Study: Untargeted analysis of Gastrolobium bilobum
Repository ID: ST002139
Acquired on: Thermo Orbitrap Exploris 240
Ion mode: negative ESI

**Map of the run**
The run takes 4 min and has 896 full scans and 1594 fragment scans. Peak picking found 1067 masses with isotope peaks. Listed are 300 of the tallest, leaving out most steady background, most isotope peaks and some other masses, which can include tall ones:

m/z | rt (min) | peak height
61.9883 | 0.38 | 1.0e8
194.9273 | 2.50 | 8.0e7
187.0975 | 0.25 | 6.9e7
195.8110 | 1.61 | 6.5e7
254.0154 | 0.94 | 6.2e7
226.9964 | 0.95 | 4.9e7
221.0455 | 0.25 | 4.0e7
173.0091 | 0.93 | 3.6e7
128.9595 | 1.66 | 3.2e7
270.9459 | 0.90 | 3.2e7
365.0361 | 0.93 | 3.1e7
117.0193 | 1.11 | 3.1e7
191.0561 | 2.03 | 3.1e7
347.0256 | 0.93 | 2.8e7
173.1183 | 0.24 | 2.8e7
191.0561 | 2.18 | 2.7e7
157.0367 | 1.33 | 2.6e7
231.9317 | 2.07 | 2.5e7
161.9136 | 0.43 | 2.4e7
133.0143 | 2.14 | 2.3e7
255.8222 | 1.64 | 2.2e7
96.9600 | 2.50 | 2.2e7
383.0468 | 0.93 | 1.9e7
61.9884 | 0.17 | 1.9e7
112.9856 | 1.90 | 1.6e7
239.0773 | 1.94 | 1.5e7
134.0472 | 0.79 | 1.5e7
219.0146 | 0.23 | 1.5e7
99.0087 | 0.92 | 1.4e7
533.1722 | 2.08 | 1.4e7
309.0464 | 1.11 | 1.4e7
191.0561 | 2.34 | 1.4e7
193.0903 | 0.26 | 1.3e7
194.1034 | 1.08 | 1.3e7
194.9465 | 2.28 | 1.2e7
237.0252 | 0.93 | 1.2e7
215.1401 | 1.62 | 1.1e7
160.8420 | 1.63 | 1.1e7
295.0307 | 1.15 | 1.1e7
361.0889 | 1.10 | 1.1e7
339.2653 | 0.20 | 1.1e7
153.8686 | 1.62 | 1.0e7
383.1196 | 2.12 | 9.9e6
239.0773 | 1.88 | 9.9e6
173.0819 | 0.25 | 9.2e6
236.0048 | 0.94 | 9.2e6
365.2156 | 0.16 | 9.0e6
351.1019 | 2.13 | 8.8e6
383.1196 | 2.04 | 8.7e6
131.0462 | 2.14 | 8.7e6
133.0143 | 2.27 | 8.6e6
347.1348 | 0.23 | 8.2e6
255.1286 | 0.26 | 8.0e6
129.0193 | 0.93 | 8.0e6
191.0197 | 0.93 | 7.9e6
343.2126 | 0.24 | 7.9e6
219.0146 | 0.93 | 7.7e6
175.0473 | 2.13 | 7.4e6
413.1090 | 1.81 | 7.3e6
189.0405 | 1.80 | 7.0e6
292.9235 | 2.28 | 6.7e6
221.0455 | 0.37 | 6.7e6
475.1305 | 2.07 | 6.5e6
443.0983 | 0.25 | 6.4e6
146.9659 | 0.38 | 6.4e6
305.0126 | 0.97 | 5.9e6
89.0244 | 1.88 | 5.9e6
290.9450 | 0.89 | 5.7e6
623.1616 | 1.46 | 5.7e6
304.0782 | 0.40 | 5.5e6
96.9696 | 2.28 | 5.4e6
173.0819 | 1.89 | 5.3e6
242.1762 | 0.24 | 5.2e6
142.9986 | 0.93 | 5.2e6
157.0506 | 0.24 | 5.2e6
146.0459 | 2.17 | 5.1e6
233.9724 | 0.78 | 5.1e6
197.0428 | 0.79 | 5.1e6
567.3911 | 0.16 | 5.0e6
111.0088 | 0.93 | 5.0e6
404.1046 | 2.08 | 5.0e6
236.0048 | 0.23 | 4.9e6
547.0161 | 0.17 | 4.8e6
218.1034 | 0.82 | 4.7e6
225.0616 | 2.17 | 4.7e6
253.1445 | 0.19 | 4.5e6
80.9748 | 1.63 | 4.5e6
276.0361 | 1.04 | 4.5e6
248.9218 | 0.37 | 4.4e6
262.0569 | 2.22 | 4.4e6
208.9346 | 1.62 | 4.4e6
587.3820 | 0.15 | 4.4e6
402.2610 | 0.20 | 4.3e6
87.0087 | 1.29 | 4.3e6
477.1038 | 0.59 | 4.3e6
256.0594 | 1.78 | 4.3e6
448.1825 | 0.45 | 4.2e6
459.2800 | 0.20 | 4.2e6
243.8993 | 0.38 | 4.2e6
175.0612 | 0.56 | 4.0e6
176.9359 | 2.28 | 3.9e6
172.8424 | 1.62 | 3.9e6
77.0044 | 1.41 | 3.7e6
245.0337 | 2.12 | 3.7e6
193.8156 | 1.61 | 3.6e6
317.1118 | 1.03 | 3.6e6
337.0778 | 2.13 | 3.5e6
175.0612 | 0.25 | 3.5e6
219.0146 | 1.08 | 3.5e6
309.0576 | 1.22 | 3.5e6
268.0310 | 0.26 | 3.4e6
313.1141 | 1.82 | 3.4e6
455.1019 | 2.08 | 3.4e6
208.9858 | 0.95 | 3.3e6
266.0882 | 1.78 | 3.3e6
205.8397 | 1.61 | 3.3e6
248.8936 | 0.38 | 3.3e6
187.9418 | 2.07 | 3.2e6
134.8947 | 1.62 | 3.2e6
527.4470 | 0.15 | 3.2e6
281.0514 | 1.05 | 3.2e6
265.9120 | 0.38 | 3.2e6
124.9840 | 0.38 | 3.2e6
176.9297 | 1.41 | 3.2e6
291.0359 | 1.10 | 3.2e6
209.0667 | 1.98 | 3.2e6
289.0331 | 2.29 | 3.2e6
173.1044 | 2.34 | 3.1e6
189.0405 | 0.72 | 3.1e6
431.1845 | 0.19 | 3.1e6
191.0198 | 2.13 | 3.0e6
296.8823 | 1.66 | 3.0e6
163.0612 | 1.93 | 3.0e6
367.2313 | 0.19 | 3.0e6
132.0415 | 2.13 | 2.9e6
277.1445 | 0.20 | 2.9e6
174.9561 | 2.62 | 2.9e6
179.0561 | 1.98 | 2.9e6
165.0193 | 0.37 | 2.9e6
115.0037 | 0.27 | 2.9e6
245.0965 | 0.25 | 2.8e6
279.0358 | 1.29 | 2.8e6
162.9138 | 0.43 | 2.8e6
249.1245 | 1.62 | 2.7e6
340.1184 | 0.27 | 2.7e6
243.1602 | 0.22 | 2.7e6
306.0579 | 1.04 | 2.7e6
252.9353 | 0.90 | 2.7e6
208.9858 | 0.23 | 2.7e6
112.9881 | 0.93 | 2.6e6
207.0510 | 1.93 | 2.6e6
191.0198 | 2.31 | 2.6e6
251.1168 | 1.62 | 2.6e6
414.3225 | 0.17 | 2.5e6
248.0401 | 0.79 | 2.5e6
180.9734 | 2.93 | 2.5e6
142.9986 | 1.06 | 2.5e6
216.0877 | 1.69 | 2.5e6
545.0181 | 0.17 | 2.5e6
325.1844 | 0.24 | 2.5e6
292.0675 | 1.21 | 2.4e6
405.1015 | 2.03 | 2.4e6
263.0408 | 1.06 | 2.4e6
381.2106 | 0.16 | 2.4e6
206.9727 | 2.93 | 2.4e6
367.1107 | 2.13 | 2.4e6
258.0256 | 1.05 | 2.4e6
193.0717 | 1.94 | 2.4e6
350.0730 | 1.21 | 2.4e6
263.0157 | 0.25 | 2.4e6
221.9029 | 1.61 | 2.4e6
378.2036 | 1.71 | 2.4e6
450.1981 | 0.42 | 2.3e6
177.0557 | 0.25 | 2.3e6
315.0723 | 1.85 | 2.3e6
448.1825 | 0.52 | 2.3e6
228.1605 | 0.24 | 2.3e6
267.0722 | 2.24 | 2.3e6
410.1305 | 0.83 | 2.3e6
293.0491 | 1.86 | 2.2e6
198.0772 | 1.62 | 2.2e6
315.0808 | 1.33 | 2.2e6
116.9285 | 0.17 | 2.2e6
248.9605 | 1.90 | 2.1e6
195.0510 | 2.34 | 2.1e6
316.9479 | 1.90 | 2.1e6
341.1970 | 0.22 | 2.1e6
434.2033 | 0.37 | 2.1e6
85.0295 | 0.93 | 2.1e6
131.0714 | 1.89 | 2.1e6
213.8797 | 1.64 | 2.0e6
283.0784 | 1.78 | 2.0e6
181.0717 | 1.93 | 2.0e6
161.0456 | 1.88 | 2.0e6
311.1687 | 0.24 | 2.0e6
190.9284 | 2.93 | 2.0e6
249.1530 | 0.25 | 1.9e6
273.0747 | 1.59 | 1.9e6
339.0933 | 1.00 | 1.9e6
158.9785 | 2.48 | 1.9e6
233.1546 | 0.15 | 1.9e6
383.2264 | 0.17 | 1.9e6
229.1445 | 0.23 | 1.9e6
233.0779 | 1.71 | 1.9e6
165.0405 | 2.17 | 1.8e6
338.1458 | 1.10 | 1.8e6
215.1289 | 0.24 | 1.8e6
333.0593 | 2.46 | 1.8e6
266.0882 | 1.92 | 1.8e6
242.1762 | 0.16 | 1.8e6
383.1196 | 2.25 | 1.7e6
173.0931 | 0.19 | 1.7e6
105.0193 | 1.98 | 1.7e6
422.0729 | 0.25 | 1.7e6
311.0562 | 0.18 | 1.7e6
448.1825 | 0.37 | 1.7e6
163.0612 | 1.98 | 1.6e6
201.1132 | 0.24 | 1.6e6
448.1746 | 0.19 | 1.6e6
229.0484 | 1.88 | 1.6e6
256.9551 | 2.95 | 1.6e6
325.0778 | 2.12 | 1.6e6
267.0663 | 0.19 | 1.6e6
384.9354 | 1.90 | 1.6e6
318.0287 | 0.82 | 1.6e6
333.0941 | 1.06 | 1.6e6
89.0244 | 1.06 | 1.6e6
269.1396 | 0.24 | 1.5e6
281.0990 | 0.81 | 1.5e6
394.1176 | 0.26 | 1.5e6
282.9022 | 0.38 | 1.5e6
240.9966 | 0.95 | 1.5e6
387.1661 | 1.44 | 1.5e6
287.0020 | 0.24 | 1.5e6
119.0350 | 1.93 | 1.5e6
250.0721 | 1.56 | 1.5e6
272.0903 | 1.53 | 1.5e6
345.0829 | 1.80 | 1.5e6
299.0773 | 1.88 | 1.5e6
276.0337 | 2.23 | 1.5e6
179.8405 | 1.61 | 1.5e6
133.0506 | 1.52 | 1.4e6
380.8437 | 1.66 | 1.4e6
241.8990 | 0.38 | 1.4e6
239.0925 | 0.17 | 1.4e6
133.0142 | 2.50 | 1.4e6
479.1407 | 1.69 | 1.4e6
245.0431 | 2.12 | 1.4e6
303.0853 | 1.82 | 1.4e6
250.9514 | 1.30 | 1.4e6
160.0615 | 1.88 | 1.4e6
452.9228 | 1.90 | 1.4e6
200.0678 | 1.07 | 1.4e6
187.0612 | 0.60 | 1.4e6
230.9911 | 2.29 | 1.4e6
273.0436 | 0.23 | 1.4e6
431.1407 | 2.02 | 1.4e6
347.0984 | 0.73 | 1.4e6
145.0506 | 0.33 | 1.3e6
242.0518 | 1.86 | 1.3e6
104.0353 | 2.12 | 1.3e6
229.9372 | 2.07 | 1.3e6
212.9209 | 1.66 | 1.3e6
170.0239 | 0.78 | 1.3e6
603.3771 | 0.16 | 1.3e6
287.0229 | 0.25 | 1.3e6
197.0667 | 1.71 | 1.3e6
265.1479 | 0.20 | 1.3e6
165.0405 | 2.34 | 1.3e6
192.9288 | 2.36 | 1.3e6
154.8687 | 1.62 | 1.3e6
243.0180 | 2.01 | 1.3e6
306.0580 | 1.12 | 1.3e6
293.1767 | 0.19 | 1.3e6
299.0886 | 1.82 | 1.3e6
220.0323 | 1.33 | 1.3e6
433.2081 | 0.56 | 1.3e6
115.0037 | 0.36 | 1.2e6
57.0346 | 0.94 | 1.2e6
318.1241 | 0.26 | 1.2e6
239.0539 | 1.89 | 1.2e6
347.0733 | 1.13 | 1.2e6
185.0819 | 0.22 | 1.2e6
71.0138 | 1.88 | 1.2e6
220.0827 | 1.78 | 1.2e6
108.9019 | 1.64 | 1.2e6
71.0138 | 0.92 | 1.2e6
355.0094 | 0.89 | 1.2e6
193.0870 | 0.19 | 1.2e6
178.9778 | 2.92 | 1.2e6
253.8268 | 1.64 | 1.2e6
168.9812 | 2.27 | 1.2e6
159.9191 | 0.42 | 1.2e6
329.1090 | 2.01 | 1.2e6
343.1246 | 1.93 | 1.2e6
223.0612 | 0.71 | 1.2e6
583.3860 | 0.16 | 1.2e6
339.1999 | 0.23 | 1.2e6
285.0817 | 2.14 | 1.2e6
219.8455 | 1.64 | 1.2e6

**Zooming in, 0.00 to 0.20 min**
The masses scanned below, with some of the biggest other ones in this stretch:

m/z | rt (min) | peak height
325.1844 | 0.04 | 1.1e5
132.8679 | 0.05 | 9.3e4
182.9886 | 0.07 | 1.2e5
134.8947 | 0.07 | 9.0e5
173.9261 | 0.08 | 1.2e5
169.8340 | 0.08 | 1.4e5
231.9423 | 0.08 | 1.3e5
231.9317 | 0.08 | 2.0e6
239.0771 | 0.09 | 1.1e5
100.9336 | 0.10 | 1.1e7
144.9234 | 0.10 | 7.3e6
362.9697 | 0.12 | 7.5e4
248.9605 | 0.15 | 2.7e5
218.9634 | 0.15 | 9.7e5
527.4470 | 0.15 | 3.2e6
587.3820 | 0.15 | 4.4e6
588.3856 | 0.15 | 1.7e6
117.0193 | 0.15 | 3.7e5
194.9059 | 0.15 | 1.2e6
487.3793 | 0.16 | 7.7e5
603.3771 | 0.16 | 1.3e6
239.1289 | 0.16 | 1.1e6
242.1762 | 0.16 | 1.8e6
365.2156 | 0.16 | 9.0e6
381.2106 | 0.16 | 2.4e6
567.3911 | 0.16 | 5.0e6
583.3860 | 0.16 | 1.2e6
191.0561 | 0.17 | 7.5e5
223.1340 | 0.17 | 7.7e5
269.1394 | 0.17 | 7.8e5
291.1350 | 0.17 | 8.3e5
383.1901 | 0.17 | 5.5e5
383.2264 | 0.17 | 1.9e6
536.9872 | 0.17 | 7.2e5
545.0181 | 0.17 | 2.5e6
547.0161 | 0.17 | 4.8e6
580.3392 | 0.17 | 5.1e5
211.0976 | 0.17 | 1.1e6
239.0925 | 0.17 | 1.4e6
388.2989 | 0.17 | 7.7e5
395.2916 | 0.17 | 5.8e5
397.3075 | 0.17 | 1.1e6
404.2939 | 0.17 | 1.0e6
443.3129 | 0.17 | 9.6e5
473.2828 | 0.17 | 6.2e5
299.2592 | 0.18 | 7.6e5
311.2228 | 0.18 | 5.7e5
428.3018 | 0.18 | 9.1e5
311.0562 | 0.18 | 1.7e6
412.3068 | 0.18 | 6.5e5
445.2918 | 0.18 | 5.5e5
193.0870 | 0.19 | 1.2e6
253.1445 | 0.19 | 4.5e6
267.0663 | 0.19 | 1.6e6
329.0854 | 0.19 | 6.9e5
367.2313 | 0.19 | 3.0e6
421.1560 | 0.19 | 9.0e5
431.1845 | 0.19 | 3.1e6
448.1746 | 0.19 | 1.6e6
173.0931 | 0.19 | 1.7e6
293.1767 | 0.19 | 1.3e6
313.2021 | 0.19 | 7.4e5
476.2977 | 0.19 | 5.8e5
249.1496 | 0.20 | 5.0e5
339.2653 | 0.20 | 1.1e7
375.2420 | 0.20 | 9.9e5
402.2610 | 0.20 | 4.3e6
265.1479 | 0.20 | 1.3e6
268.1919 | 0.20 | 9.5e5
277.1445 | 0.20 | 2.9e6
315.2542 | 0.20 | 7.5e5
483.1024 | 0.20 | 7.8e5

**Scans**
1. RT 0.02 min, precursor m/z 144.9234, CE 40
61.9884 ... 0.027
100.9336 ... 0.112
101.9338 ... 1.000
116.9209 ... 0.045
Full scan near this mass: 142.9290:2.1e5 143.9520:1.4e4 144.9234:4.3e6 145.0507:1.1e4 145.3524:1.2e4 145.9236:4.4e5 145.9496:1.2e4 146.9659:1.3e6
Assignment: Likely inorganic or metal-containing ion. Confidence 0.80.

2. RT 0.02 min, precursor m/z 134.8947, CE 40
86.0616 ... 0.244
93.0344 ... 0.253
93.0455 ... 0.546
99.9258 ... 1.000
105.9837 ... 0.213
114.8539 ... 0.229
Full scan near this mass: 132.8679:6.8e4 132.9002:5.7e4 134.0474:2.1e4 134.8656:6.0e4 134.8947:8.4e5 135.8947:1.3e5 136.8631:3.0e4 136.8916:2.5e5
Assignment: No confident formula. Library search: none.

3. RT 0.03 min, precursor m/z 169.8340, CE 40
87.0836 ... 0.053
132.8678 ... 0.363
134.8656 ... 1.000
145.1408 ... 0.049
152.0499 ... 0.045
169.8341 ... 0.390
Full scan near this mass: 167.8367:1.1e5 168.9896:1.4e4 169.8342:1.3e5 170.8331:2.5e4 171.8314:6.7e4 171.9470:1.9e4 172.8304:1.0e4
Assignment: Likely inorganic or metal-containing ion. A better scan would help confirm this. Confidence 0.78.

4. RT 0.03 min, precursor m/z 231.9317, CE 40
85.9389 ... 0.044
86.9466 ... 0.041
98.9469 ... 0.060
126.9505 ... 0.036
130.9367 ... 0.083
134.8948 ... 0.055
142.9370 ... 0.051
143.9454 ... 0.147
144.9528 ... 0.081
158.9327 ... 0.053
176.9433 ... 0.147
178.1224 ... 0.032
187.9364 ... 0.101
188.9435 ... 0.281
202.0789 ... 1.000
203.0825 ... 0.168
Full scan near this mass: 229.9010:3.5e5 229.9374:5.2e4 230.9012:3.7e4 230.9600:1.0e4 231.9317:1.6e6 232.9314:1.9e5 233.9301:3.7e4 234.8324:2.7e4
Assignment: Likely inorganic or metal-containing ion. Confidence 0.80.

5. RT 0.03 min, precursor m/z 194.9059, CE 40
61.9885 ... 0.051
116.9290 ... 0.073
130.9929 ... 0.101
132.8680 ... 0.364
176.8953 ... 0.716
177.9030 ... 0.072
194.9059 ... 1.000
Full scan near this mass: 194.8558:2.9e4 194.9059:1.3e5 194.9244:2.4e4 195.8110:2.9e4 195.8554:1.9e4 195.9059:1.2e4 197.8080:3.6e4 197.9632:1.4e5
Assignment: Likely inorganic or metal-containing ion. Confidence 0.80.

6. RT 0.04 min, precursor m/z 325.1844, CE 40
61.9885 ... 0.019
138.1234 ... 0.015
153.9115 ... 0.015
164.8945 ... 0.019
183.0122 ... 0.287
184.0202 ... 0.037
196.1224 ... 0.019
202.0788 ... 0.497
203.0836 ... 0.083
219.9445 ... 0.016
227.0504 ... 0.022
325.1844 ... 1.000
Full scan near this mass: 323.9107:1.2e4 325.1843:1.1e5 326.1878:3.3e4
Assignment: Ion formula probably C18H29O3S-.

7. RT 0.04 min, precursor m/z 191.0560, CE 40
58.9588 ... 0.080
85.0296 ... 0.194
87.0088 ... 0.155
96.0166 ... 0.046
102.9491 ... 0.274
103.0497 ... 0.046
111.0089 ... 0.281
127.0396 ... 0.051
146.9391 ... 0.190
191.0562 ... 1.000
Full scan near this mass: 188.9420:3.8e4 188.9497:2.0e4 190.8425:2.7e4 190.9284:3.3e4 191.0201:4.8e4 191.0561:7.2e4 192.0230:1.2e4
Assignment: [M-H]- of C7H12O6; probably Quinic acid, O=C(O)C1(O)CC(O)C(O)C(O)C1 or a near isomer. Confidence 0.76. The spectrum may be mixed.
Assigned peaks:
- m/z 85.0296 C4H5O2-
- m/z 87.0088 C3H3O3-
- m/z 111.0089 C5H3O3-
- m/z 127.0396 C6H7O3-
- m/z 191.0562 C7H11O6- (precursor)
Possible structures for C7H12O6 [M-H]- (probability):
- Quinic acid, O=C(O)C1(O)CC(O)C(O)C(O)C1, p=0.40
- 2,4,5-trihydroxy-6-methyloxane-2-carboxylic acid, CC1OC(O)(C(=O)O)CC(O)C1O, p=0.05
- other, p=0.55

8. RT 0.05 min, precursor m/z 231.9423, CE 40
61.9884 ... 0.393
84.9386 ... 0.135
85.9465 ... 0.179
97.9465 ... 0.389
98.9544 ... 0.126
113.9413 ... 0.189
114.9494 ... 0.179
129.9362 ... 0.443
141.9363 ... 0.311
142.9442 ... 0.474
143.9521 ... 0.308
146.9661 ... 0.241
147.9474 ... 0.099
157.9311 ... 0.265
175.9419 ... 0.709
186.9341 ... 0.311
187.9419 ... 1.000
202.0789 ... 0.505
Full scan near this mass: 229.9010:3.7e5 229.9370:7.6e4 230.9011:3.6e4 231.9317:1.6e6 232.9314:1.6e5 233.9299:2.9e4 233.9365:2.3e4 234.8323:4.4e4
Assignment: Likely inorganic or metal-containing ion. Confidence 0.80. The spectrum may be mixed.

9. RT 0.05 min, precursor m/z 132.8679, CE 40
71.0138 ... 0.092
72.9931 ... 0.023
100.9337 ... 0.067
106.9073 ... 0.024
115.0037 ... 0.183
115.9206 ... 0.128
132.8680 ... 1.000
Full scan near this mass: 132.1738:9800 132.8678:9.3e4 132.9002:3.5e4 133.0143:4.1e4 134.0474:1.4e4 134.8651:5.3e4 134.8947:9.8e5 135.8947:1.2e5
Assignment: No confident formula. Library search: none.

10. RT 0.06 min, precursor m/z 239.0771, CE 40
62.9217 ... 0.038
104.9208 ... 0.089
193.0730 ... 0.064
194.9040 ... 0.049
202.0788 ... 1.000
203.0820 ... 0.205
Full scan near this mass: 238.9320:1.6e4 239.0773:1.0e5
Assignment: Ion formula probably C8H15O8-. Some main peaks are unassigned, so the spectrum may be mixed.

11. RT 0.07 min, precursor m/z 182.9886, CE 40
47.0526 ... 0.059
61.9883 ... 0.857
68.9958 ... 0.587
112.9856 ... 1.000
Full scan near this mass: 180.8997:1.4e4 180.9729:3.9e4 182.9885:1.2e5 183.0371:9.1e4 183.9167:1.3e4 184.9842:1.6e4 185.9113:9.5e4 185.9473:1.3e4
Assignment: The ion is C3HF6O2-. Confidence 0.99.
Assigned peaks:
- m/z 68.9958 CF3-
- m/z 112.9856 C2F3O2-

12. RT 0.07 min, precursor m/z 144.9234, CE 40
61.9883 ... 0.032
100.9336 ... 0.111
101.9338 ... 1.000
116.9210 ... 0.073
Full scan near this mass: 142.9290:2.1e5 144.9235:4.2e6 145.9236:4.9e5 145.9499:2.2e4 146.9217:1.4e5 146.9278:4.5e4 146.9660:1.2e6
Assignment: Likely inorganic or metal-containing ion. Confidence 0.80.

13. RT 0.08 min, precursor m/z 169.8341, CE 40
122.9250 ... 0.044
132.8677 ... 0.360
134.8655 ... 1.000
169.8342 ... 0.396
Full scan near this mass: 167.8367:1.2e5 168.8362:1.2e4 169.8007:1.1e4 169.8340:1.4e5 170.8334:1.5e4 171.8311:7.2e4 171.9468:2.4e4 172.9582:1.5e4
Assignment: Likely inorganic or metal-containing ion. Confidence 0.80.

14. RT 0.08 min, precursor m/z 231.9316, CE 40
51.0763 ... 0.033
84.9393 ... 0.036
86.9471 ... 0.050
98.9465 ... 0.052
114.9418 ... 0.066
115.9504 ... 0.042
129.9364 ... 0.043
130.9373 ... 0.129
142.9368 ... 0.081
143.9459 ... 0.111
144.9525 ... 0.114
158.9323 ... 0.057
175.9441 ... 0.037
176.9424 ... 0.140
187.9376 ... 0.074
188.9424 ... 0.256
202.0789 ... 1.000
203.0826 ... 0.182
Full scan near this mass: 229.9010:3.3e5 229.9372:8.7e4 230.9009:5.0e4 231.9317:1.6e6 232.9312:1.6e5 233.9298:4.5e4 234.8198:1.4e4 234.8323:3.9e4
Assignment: Likely inorganic or metal-containing ion. Confidence 0.80.

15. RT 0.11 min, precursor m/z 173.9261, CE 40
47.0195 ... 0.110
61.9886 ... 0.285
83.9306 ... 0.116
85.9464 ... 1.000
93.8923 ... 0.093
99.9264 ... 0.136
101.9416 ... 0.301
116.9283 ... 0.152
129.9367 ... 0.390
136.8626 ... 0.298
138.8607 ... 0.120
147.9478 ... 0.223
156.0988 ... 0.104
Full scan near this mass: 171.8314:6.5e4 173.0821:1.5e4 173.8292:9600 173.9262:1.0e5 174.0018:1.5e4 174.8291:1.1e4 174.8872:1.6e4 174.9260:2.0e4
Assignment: Likely inorganic or metal-containing ion. Confidence 0.80.

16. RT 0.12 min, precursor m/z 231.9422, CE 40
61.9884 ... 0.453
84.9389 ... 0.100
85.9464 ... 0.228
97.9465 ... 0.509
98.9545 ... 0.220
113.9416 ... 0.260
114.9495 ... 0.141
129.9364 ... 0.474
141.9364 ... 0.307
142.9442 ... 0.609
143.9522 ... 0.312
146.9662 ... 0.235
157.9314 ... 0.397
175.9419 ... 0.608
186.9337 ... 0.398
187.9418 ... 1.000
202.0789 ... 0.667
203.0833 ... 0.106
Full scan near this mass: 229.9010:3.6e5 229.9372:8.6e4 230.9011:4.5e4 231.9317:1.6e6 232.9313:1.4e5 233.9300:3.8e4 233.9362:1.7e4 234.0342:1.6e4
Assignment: Likely inorganic or metal-containing ion. Confidence 0.80. The spectrum may be mixed.

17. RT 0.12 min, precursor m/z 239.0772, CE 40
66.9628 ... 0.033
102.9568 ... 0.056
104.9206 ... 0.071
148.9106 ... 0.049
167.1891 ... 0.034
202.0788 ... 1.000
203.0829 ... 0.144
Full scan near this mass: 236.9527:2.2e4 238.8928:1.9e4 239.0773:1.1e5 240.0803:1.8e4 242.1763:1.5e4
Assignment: Ion formula probably C8H15O8-. Some main peaks are unassigned, so the spectrum may be mixed.

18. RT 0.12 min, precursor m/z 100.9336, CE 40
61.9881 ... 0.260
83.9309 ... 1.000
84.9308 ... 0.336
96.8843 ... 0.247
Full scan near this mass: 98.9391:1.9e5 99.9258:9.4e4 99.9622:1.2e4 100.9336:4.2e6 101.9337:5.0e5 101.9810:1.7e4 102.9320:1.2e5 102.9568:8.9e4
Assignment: Likely inorganic or metal-containing ion. Confidence 0.65.

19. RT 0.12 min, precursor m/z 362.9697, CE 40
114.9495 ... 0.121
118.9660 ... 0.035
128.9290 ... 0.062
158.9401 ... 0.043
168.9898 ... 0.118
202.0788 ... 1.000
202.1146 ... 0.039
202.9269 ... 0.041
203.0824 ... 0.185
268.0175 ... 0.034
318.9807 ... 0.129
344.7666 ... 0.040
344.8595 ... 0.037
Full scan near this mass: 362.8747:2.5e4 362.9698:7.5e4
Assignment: Losses from the precursor: CO2 to 318.9807. Formula candidates: C16H12BrO3S- 0.09. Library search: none.

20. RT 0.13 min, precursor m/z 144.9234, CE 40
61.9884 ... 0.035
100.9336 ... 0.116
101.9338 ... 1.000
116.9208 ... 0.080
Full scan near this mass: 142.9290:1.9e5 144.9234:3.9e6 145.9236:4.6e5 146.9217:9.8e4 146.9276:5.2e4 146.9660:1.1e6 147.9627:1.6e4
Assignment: Likely inorganic or metal-containing ion. Confidence 0.80.

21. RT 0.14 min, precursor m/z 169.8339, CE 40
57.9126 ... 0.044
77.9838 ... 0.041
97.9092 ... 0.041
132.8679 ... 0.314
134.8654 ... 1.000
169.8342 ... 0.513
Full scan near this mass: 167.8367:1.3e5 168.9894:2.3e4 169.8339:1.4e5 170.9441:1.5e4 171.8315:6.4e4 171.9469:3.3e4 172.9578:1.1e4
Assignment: Likely inorganic or metal-containing ion. A better scan would help confirm this. Confidence 0.78.

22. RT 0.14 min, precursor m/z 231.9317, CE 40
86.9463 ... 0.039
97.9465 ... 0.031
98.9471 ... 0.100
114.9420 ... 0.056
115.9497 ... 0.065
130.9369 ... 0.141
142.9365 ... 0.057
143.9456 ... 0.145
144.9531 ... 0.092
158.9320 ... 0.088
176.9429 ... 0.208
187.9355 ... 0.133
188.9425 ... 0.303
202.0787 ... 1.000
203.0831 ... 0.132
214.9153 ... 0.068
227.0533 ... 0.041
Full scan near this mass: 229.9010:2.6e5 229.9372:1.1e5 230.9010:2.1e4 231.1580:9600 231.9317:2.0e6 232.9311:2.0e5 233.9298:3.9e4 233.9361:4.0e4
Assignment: Likely inorganic or metal-containing ion. Confidence 0.80.

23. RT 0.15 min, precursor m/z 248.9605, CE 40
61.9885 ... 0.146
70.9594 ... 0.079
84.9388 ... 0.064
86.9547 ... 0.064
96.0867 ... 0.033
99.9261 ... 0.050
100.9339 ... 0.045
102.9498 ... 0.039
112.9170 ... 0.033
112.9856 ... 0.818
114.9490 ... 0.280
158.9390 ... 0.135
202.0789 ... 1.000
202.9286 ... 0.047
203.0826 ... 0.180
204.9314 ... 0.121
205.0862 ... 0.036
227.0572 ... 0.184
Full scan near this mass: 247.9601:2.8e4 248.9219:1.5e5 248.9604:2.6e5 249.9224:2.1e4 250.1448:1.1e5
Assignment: Likely inorganic or metal-containing ion. Confidence 0.80.

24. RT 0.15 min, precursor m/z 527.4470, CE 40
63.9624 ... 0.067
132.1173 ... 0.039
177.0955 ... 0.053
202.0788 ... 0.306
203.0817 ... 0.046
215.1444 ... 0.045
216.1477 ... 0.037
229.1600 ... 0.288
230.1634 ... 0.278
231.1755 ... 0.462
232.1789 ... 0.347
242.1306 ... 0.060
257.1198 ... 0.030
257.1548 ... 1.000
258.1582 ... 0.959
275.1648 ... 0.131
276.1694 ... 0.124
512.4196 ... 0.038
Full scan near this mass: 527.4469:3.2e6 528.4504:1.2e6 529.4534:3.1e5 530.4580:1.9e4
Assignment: Likely formula C35H60O3 ([M-H]-, ion C35H59O3-).

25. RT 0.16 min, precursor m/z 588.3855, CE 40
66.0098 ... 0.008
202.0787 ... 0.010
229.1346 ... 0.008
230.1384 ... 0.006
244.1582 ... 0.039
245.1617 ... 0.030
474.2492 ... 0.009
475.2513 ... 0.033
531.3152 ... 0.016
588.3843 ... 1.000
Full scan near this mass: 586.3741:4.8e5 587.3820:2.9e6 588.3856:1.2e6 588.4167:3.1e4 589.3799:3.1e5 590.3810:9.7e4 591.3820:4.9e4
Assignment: Ion formula probably C33H55N4OS2-. What was isolated is the M+1 isotope of that ion.

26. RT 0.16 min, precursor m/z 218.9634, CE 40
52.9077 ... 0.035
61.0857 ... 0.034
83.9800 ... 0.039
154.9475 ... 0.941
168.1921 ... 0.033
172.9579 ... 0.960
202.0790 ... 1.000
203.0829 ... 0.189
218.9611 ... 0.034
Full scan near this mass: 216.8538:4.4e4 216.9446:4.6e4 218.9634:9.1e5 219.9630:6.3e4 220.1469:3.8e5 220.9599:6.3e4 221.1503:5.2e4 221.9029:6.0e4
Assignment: Likely inorganic or metal-containing ion. Confidence 0.80.

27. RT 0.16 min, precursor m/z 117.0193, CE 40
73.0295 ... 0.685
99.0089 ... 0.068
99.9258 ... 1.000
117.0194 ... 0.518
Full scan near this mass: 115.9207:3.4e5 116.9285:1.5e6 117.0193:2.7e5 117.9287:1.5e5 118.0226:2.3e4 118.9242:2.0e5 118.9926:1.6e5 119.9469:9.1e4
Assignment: Likely formula C4H6O4 ([M-H]-, ion C4H5O4-). The spectrum may be mixed.

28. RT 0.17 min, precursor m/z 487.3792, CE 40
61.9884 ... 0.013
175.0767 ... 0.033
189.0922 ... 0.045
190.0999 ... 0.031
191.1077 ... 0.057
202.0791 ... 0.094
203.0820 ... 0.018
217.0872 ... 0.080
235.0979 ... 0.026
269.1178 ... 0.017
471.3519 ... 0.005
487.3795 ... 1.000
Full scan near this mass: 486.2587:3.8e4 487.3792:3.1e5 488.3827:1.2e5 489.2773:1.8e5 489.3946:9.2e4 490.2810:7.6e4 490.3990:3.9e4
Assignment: The ion is C31H51O4-. Confidence 0.92.
Assigned peaks:
- m/z 175.0767 C11H11O2-
- m/z 189.0922 C12H13O2-
- m/z 190.0999 C12H14O2-•
- m/z 191.1077 C12H15O2-
- m/z 217.0872 C13H13O3-
- m/z 235.0979 C13H15O4-
- m/z 487.3795 C31H51O4- (precursor)

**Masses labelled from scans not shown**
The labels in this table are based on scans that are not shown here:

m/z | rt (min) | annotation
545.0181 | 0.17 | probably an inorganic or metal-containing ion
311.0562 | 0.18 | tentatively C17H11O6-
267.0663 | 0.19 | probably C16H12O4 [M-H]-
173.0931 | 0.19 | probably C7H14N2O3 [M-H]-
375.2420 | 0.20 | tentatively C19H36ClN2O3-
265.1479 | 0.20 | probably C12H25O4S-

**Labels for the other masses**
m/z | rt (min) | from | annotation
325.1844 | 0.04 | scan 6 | tentatively C18H29O3S-
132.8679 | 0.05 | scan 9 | no label
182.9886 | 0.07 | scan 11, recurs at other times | C3HF6O2- (perhaps background, or a peak's tail)
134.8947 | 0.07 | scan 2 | no label
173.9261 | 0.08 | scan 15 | probably an inorganic or metal-containing ion
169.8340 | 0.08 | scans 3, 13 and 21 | probably an inorganic or metal-containing ion
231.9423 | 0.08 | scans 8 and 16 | probably an inorganic or metal-containing ion
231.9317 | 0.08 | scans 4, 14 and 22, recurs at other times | probably an inorganic or metal-containing ion (perhaps background, or a peak's tail)
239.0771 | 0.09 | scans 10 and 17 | tentatively C8H15O8- (the spectrum may be mixed)
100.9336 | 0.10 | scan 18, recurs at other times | probably an inorganic or metal-containing ion (perhaps background, or a peak's tail)
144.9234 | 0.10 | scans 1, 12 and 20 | probably an inorganic or metal-containing ion
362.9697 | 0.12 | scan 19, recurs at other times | no label (perhaps background, or a peak's tail)
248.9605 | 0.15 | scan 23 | probably an inorganic or metal-containing ion
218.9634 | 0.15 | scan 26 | probably an inorganic or metal-containing ion
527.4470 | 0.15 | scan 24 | probably C35H60O3 [M-H]-
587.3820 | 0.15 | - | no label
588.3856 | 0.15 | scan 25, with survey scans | probably an isotope peak of 587.3820
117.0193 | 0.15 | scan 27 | probably C4H6O4 [M-H]- (the spectrum may be mixed)
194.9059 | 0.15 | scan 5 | probably an inorganic or metal-containing ion
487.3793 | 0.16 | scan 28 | C31H51O4-
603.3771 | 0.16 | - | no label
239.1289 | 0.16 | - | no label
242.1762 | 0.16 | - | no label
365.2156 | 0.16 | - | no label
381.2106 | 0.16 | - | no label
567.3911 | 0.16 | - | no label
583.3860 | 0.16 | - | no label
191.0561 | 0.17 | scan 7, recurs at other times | likely Quinic acid or an isomer, C7H12O6 [M-H]- (the spectrum may be mixed) (perhaps background, or a peak's tail)
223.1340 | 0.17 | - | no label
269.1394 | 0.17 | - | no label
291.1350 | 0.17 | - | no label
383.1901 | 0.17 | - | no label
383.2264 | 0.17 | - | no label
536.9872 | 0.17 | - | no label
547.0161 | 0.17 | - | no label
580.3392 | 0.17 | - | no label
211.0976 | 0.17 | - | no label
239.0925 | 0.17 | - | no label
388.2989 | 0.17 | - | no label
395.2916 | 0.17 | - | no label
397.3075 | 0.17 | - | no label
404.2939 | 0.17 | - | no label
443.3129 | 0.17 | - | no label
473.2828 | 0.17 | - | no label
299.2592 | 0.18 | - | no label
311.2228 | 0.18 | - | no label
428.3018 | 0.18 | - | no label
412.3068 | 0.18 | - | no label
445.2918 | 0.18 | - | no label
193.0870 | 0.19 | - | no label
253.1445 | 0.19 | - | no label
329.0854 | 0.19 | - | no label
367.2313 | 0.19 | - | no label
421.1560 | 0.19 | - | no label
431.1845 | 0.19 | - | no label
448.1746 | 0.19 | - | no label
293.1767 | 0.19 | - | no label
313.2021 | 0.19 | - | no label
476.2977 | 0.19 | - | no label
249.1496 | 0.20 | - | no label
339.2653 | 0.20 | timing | probably [M-H]- of the molecule that gives 375.2420 (tentatively C19H36N2O3)
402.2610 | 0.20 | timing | probably [M+NO3]- of the molecule that gives 375.2420 (tentatively C19H36N2O3)
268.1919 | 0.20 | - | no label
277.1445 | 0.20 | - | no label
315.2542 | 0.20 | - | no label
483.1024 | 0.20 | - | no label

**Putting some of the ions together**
- At 0.20 min, 3 masses probably come from one molecule, C19H36N2O3: 375.2420 [M+Cl]-, 339.2653 [M-H]- and 402.2610 [M+NO3]-.